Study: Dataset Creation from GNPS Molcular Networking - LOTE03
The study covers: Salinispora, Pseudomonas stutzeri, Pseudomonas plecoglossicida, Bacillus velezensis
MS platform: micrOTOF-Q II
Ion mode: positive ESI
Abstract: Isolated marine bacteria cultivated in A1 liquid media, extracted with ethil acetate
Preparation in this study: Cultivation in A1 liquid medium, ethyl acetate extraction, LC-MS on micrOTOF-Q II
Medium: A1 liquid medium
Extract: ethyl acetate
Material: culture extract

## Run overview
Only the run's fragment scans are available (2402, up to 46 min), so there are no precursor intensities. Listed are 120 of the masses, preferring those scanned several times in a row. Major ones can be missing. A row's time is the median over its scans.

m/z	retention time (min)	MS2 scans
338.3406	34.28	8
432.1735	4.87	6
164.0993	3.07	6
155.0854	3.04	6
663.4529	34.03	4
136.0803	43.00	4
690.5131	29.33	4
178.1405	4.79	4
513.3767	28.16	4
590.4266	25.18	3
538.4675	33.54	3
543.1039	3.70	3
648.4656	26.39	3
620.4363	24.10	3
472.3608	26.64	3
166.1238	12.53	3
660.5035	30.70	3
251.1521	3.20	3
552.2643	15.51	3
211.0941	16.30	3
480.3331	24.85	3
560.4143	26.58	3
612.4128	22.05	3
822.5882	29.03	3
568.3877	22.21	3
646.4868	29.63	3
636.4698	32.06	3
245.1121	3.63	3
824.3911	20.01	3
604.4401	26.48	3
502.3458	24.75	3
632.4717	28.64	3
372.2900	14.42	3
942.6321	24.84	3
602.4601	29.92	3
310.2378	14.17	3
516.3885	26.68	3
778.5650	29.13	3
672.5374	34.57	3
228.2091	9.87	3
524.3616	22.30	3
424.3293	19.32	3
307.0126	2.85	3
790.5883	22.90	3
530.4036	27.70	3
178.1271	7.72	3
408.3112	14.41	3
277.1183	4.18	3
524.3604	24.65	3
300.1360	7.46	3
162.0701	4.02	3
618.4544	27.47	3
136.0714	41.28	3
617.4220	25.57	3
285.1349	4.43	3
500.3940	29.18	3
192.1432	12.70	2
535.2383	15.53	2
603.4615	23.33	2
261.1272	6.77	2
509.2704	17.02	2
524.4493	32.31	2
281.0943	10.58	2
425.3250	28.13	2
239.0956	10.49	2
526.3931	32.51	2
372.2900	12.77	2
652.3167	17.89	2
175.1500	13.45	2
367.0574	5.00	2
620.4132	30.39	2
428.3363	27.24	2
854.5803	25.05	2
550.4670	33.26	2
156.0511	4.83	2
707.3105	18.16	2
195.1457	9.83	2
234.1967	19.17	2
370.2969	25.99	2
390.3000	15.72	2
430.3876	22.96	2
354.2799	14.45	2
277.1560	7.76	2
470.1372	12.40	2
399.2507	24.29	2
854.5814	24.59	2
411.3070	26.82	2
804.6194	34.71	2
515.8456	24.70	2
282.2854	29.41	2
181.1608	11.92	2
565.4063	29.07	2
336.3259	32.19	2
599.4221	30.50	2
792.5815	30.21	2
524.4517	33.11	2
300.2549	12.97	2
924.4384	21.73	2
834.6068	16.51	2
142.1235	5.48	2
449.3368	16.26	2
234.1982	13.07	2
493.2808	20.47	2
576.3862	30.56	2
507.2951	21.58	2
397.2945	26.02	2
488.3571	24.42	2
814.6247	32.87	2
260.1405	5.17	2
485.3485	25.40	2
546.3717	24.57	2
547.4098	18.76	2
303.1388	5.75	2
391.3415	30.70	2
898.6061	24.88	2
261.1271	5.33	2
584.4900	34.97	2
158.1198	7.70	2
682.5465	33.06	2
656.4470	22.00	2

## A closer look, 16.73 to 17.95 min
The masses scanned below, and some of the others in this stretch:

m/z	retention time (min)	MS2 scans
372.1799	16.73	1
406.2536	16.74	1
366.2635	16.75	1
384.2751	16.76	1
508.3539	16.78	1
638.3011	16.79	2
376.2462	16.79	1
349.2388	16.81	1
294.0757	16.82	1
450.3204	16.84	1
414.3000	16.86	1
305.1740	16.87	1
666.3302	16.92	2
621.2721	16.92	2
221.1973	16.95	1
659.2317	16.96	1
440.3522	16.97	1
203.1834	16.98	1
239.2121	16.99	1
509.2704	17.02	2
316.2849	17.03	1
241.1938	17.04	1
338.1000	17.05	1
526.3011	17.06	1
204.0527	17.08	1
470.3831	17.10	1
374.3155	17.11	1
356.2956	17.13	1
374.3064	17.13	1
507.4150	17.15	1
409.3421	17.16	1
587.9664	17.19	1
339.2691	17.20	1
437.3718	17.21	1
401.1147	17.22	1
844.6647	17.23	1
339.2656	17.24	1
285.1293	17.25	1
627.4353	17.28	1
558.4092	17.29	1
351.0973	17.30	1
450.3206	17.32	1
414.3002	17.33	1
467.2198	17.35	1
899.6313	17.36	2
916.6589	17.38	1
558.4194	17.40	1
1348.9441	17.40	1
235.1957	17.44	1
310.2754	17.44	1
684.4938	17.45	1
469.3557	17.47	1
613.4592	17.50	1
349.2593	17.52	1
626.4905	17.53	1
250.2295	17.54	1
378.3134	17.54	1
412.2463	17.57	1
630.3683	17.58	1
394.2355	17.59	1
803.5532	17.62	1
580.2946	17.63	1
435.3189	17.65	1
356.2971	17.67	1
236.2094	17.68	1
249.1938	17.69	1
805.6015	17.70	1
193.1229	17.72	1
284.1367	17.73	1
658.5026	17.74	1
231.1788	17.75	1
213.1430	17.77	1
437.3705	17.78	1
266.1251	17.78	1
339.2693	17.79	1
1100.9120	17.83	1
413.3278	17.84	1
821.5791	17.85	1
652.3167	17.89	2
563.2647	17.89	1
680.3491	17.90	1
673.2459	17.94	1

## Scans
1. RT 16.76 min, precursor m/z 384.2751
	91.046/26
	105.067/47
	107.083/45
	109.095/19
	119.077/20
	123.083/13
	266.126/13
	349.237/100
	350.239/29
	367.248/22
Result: Best ion formula, uncertain: C21H38NO5+. Much of the strong signal is not assigned to this ion.

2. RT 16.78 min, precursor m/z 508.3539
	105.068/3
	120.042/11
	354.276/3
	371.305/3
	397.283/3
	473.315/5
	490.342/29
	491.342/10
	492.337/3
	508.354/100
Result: Losses from the precursor: H2O to 490.342, H2O + NH3 to 473.315.

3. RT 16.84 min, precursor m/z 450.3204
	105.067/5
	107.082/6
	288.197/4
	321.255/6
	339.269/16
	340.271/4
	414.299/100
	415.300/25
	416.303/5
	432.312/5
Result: [M+H]+ of C26H43NO5: Glycoursodeoxycholic acid, CC(CCC(=O)NCC(=O)O)C1CCC2C3C(O)CC4CC(O)CCC4(C)C3CCC12C, or an isomer much like it. Estimated probability 0.99. Class: Steroids and steroid derivatives.
Peaks: 288.197 C18H26NO2+ | 321.255 C24H33+ | 339.269 C24H35O+ | 414.299 C26H40NO3+ | 432.312 C26H42NO4+

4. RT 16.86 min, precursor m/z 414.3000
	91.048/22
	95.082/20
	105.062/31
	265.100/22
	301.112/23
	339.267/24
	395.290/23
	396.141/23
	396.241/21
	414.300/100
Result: Best ion formula, uncertain: C26H40NO3+. This scan alone may not settle the call. Much of the strong signal is not assigned to this ion.

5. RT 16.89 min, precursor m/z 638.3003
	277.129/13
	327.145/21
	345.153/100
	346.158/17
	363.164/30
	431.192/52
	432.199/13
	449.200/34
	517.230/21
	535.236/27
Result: Likely CC(O)CC(=O)OC(C)CC(=O)OC(C)CC(=O)OC(C)CC(=O)OC(C)CC(=O)OC(C)CC(=O)OC(C)CC(=O)O (C28H44O15, [M+NH4]+). Estimated probability 0.74. Class: Carboxylic acids and derivatives.
Chance of each structure for C28H44O15 [M+NH4]+: CC(O)CC(=O)OC(C)CC(=O)OC(C)CC(=O)OC(C)CC(=O)OC(C)CC(=O)OC(C)CC(=O)OC(C)CC(=O)O, p=0.74 | other, p=0.26
Peaks: 277.129 C12H21O7+ | 327.145 C16H23O7+ | 363.164 C16H27O9+ | 431.192 C20H31O10+ | 449.200 C20H33O11+ | 517.230 C24H37O12+ | 535.236 C24H39O13+

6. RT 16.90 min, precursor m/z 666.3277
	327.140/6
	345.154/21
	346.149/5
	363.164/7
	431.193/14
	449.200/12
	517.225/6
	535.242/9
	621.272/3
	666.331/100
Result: Composition C30H52NO15+; not identified further. Estimated probability 0.91.
Peaks: 327.140 C23H19O2+ | 345.154 C16H25O8+ | 346.149 C15H24NO8+ | 431.193 C20H31O10+ | 449.200 C20H33O11+ | 517.225 C24H37O12+ | 535.242 C24H39O13+ | 621.272 C28H45O15+ | 666.331 C30H52NO15+ precursor

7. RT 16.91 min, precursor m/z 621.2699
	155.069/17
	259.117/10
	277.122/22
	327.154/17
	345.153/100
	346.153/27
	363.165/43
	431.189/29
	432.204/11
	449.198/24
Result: Best ion formula, uncertain: C28H45O15+. This ion alone may not settle the call. Estimated probability 0.74.
Peaks: 155.069 C8H11O3+ | 259.117 C12H19O6+ | 277.122 C19H17O2+ | 345.153 C16H25O8+ | 363.165 C16H27O9+ | 431.189 C20H31O10+ | 449.198 C20H33O11+

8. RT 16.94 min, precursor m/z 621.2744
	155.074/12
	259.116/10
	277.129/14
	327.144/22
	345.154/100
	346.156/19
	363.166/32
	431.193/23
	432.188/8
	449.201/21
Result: Best ion formula, uncertain: C28H45O15+. Estimated probability 0.51.
Peaks: 259.116 C12H19O6+ | 277.129 C12H21O7+ | 327.144 C16H23O7+ | 345.154 C16H25O8+ | 363.166 C16H27O9+ | 431.193 C20H31O10+ | 449.201 C20H33O11+

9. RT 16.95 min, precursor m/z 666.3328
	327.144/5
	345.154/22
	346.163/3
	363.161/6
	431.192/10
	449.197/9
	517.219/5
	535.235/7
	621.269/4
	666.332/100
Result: Ion C30H52NO15+, likely [M+NH4]+ of C30H48O15; structure open. This scan alone may not settle the call. Estimated probability 0.85.
Chance of each structure for C30H48O15 [M+NH4]+: CCOC(=O)CC(C)OC(=O)CC(C)OC(=O)CC(C)OC(=O)CC(C)OC(=O)CC(C)OC(=O)CC(C)OC(=O)CC(C)O (in silico), p=0.14 | other, p=0.86
Peaks: 327.144 C16H23O7+ | 345.154 C16H25O8+ | 363.161 C23H23O4+ | 431.192 C20H31O10+ | 449.197 C20H33O11+ | 517.219 C20H37O15+ | 535.235 C24H39O13+ | 621.269 C28H45O15+ | 666.332 C30H52NO15+ precursor

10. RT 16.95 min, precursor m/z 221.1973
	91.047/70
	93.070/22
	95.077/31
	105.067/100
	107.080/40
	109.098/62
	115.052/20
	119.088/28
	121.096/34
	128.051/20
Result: By mass alone: 121.096 C4H13N2O2+, 107.080 C3H11N2O2+.

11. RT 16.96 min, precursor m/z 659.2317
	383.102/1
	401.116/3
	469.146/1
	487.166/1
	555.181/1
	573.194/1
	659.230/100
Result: Composition C28H44KO15+; not identified further. Estimated probability 0.92. Class: Carboxylic acids and derivatives. This ion alone may not settle the call.
Peaks: 469.146 C20H30KO10+ | 555.181 C24H36KO12+ | 573.194 C24H38KO13+ | 659.230 C28H44KO15+ precursor

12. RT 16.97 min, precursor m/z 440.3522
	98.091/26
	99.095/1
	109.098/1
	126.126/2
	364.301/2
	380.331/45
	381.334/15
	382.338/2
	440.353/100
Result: Ion C29H46NO2+, likely [M+H]+ of C29H45NO2; structure open. Estimated probability 0.98.
Chance of each structure for C29H45NO2 [M+H]+: CC(=O)OC1CCC2(C)C(=CCC3C2CCC2(C)C3CC3C2C(C)C2CCC(C)CN23)C1, p=0.10 | CC(=O)OC1CC2C3CC=C4CC=CCC4(C)C3CCC2(C)C1C(C)C1CCC(C)CN1 (in silico), p=0.03 | other, p=0.87
Peaks: 126.126 C8H16N+ | 380.331 C27H42N+ | 440.353 C29H46NO2+ precursor

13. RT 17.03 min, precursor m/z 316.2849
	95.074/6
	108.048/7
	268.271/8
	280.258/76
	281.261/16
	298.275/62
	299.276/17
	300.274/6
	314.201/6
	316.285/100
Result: Best ion formula, uncertain: C18H38NO3+.

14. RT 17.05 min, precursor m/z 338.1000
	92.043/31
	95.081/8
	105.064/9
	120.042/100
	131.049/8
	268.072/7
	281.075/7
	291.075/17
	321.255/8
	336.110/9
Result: By mass alone: 105.064 C3H9N2O2+.

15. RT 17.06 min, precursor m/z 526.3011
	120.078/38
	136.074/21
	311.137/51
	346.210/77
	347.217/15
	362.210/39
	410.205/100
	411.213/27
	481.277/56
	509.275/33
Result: Losses from the precursor: NH3 to 509.275, CH3NO to 481.277.

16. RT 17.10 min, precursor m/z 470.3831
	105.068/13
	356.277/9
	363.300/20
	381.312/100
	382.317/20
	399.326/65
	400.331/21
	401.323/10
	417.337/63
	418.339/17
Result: Best ion formula, uncertain: C27H52NO5+. Estimated probability 0.88.
Peaks: 356.277 C20H38NO4+ | 381.312 C27H41O+ | 399.326 C27H43O2+ | 401.323 C23H45O5+ | 417.337 C27H45O3+

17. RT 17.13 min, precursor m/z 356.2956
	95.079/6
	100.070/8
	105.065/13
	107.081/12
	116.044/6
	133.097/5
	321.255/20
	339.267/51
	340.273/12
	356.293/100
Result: Best ion formula, uncertain: C24H38NO+. Estimated probability 0.75.
Peaks: 321.255 C24H33+ | 339.267 C24H35O+ | 356.293 C24H38NO+ precursor

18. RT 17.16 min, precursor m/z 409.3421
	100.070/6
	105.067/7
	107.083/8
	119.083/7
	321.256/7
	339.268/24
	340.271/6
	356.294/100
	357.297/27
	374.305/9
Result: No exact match. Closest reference: ChenoDeoxyCholic acid, CC(CCC(=O)O)C1CCC2C3C(O)CC4CC(O)CCC4(C)C3CCC12C ([M+NH4]+ 410.3265), shifted by -0.9840 (+HN -O). Formula C24H41NO3, [M+NH4]+. Reads as O replaced by NH (such as acid to amide). The link is tentative.
Peaks: 105.067 C3H9N2O2+ | 107.083 C3H11N2O2+ | 119.083 C4H11N2O2+ | 321.256 C19H33N2O2+ | 339.268 C19H35N2O3+ | 356.294 C24H38NO+ | 374.305 C24H40NO2+

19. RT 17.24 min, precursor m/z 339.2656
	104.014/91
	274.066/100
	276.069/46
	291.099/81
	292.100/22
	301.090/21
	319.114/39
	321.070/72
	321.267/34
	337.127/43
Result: Unassigned.

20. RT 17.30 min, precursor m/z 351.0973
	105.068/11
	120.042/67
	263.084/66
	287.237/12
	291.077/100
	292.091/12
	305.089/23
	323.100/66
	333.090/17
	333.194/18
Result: Tentative formulas, best first: C19H15N2O5+, score 0.53; C17H17F2N2O2S+, score 0.10; C15H21NaO6P+, score 0.10. The first would be C19H14N2O5 as [M+H]+. If C19H15N2O5+: assigned ions: 333.090 C19H13N2O4+, 323.100 C18H15N2O4+, 305.089 C18H13N2O3+, 291.077 C17H11N2O3+, 263.084 C16H11N2O2+. Losses from the precursor: CO to 323.100, CH2O2 to 305.089, C2H4O2 to 291.077.

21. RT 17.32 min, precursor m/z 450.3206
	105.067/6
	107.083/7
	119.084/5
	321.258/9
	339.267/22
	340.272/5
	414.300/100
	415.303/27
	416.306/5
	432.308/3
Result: Composition C26H44NO5+; not identified further. Estimated probability 1.00.
Peaks: 119.084 C9H11+ | 321.258 C24H33+ | 339.267 C24H35O+ | 414.300 C26H40NO3+

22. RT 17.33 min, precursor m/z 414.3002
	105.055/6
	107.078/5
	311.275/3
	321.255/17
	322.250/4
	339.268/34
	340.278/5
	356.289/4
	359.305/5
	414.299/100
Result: Best ion formula, uncertain: C26H40NO3+. Possibly formed in the source. Estimated probability 0.78.
Peaks: 105.055 C4H9O3+ | 311.275 C23H35+ | 321.255 C24H33+ | 339.268 C24H35O+ | 414.299 C26H40NO3+ precursor

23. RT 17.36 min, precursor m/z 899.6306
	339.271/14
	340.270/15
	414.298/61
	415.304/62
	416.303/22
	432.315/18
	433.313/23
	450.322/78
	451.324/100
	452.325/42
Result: Composition C52H87N2O10+; not identified further. Estimated probability 1.00.
Peaks: 339.271 C24H35O+ | 414.298 C26H40NO3+ | 416.303 C22H42NO6+ | 450.322 C26H44NO5+

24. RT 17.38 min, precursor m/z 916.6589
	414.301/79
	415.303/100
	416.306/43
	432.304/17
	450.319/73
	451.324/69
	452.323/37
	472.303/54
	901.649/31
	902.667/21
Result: Best ion formula, uncertain: C52H90N3O10+. This ion alone may not settle the call. Estimated probability 0.65.

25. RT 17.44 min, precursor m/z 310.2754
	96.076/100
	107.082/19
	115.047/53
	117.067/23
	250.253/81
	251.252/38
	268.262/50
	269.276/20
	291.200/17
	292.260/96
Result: Losses from the precursor: C2H2O to 268.262, C2H4O2 to 250.253.

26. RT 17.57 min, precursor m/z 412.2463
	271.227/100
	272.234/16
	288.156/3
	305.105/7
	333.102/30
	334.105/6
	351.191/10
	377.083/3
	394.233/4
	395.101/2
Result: Lipid: LPE 13:0 (C18H38NO7P, [M+H]+).
Peaks: 271.227 C16H31O3+ | 351.191 C16H32O6P+

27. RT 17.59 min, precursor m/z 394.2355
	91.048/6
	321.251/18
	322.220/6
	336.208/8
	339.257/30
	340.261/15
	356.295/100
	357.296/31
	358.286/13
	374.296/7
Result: Best ion formula, uncertain: C18H37NO6P+. This ion alone may not settle the call. Much of the strong signal is not assigned to this ion.

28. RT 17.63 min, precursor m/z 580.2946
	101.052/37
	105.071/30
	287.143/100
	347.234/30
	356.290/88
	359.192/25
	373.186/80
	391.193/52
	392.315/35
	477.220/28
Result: Tentative formulas, best first: C26H46NO13+, score 0.08.

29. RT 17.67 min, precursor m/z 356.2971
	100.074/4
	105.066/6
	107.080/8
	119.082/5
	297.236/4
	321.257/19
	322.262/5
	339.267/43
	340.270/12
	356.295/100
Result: Best ion formula, uncertain: C24H38NO+. Estimated probability 0.75.
Peaks: 321.257 C24H33+ | 339.267 C24H35O+ | 356.295 C24H38NO+ precursor

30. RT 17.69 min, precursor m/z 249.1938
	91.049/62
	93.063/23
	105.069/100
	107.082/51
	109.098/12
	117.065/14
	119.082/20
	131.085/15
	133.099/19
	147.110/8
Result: Tentative formulas, best first: C10H25N4O3+, score 0.74. The first would be C10H24N4O3 as [M+H]+. If C10H25N4O3+: assigned product ions: 133.099 C5H13N2O2+, 119.082 C4H11N2O2+, 117.065 C4H9N2O2+, 107.082 C3H11N2O2+, 105.069 C8H9+, 91.049 C2H7N2O2+.

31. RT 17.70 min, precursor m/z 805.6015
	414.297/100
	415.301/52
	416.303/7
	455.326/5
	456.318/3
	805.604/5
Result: Best ion formula, uncertain: C48H82N2NaO6+. Estimated probability 0.62.

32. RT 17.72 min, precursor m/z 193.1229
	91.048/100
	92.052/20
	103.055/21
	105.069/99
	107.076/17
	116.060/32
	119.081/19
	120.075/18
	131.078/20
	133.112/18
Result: Ion C12H17O2+, likely [M+H]+ of C12H16O2; structure open. Much of the strong signal is not assigned to this ion.

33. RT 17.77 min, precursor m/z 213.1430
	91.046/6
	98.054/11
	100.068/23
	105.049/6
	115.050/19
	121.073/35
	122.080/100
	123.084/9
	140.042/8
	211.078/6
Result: Losses from the precursor: C3H9NO2 to 122.080. By mass alone: 122.080 C4H12NO3+.

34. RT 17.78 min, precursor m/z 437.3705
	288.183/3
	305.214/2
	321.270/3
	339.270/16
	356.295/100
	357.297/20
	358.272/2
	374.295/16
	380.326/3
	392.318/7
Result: Best ion formula, uncertain: C26H49N2O3+. This scan alone may not settle the call. Estimated probability 0.56.
Peaks: 356.295 C24H38NO+ | 392.318 C24H42NO3+

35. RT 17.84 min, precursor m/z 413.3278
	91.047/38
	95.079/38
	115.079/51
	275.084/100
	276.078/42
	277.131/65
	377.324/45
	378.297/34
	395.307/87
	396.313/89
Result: Unknown.

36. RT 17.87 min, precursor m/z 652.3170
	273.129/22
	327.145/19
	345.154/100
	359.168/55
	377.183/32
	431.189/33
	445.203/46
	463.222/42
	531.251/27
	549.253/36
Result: Tentative formulas, best first: C36H46NO10+, score 0.10.

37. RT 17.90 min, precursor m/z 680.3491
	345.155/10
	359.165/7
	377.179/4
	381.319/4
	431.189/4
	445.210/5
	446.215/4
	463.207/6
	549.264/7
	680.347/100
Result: Tentative formulas, best first: C38H50NO10+, score 0.08.

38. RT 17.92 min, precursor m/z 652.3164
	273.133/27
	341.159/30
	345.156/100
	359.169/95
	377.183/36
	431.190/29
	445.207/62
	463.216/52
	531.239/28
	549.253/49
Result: Tentative formulas, best first: C36H46NO10+, score 0.18; C33H50NO10S+, score 0.10.

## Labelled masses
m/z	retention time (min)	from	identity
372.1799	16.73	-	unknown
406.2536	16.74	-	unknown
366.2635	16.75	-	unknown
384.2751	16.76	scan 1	tentatively C21H38NO5+ (the spectrum may be mixed)
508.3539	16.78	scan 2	unknown
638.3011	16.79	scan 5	likely CC(O)CC(=O)OC(C)CC(=O)OC(C)CC(=O)OC(C)CC(=O)OC(C)CC(=O)OC(C)CC(=O)OC(C)CC(=O)O, C28H44O15 [M+NH4]+, usually a lab contaminant
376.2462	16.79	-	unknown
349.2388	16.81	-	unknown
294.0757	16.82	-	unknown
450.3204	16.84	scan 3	Glycoursodeoxycholic acid or an isomer, C26H43NO5 [M+H]+
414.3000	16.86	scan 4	tentatively C26H40NO3+ (the spectrum may be mixed)
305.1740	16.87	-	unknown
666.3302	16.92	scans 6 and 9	probably C30H48O15 [M+NH4]+
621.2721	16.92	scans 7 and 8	tentatively C28H45O15+
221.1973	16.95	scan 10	unknown
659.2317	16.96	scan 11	probably C28H44KO15+
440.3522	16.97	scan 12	probably C29H45NO2 [M+H]+
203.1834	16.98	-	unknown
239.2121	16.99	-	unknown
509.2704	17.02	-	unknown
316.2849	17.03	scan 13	tentatively C18H38NO3+
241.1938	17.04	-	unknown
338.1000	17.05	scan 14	unknown
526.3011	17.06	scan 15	unknown
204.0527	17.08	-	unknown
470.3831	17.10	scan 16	tentatively C27H52NO5+
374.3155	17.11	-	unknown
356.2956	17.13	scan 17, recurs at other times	tentatively C24H38NO+ (perhaps background, or a peak's tail)
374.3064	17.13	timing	probably [M+H-H2O]+ of the molecule that gives 409.3421 (C24H41NO3)
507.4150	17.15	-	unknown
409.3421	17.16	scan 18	probably C24H41NO3 [M+NH4]+
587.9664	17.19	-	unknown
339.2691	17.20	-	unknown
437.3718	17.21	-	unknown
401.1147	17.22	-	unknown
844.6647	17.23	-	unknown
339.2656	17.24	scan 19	unknown
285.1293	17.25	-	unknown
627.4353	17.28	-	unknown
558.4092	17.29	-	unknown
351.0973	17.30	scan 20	unknown
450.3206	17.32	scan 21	C26H44NO5+
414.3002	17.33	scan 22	tentatively C26H40NO3+
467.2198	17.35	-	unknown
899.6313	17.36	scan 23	C52H87N2O10+
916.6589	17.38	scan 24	tentatively C52H90N3O10+
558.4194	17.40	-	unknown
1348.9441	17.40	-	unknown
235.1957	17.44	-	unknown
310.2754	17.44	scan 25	unknown
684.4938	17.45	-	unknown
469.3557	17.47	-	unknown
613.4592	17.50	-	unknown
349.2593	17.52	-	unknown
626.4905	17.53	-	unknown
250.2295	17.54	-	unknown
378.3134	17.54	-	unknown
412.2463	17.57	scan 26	LPE 13:0, C18H38NO7P [M+H]+
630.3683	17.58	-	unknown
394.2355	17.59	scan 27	tentatively C18H37NO6P+ (the spectrum may be mixed)
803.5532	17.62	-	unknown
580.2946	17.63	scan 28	unknown
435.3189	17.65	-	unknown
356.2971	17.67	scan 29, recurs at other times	tentatively C24H38NO+ (perhaps background, or a peak's tail)
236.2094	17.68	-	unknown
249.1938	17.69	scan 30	unknown
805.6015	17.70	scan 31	tentatively C48H82N2NaO6+
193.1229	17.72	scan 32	probably C12H16O2 [M+H]+ (the spectrum may be mixed)
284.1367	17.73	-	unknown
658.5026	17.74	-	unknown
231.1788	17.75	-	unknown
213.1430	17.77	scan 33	unknown
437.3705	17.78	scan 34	tentatively C26H49N2O3+
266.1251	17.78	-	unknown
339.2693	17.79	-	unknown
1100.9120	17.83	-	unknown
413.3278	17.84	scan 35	unknown
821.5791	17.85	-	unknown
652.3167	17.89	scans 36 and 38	unknown
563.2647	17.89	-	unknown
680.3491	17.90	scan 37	unknown
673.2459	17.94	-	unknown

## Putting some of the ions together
- At 17.16 min, 2 masses probably come from one molecule, C24H41NO3: 409.3421 [M+NH4]+ and 374.3064 [M+H-H2O]+.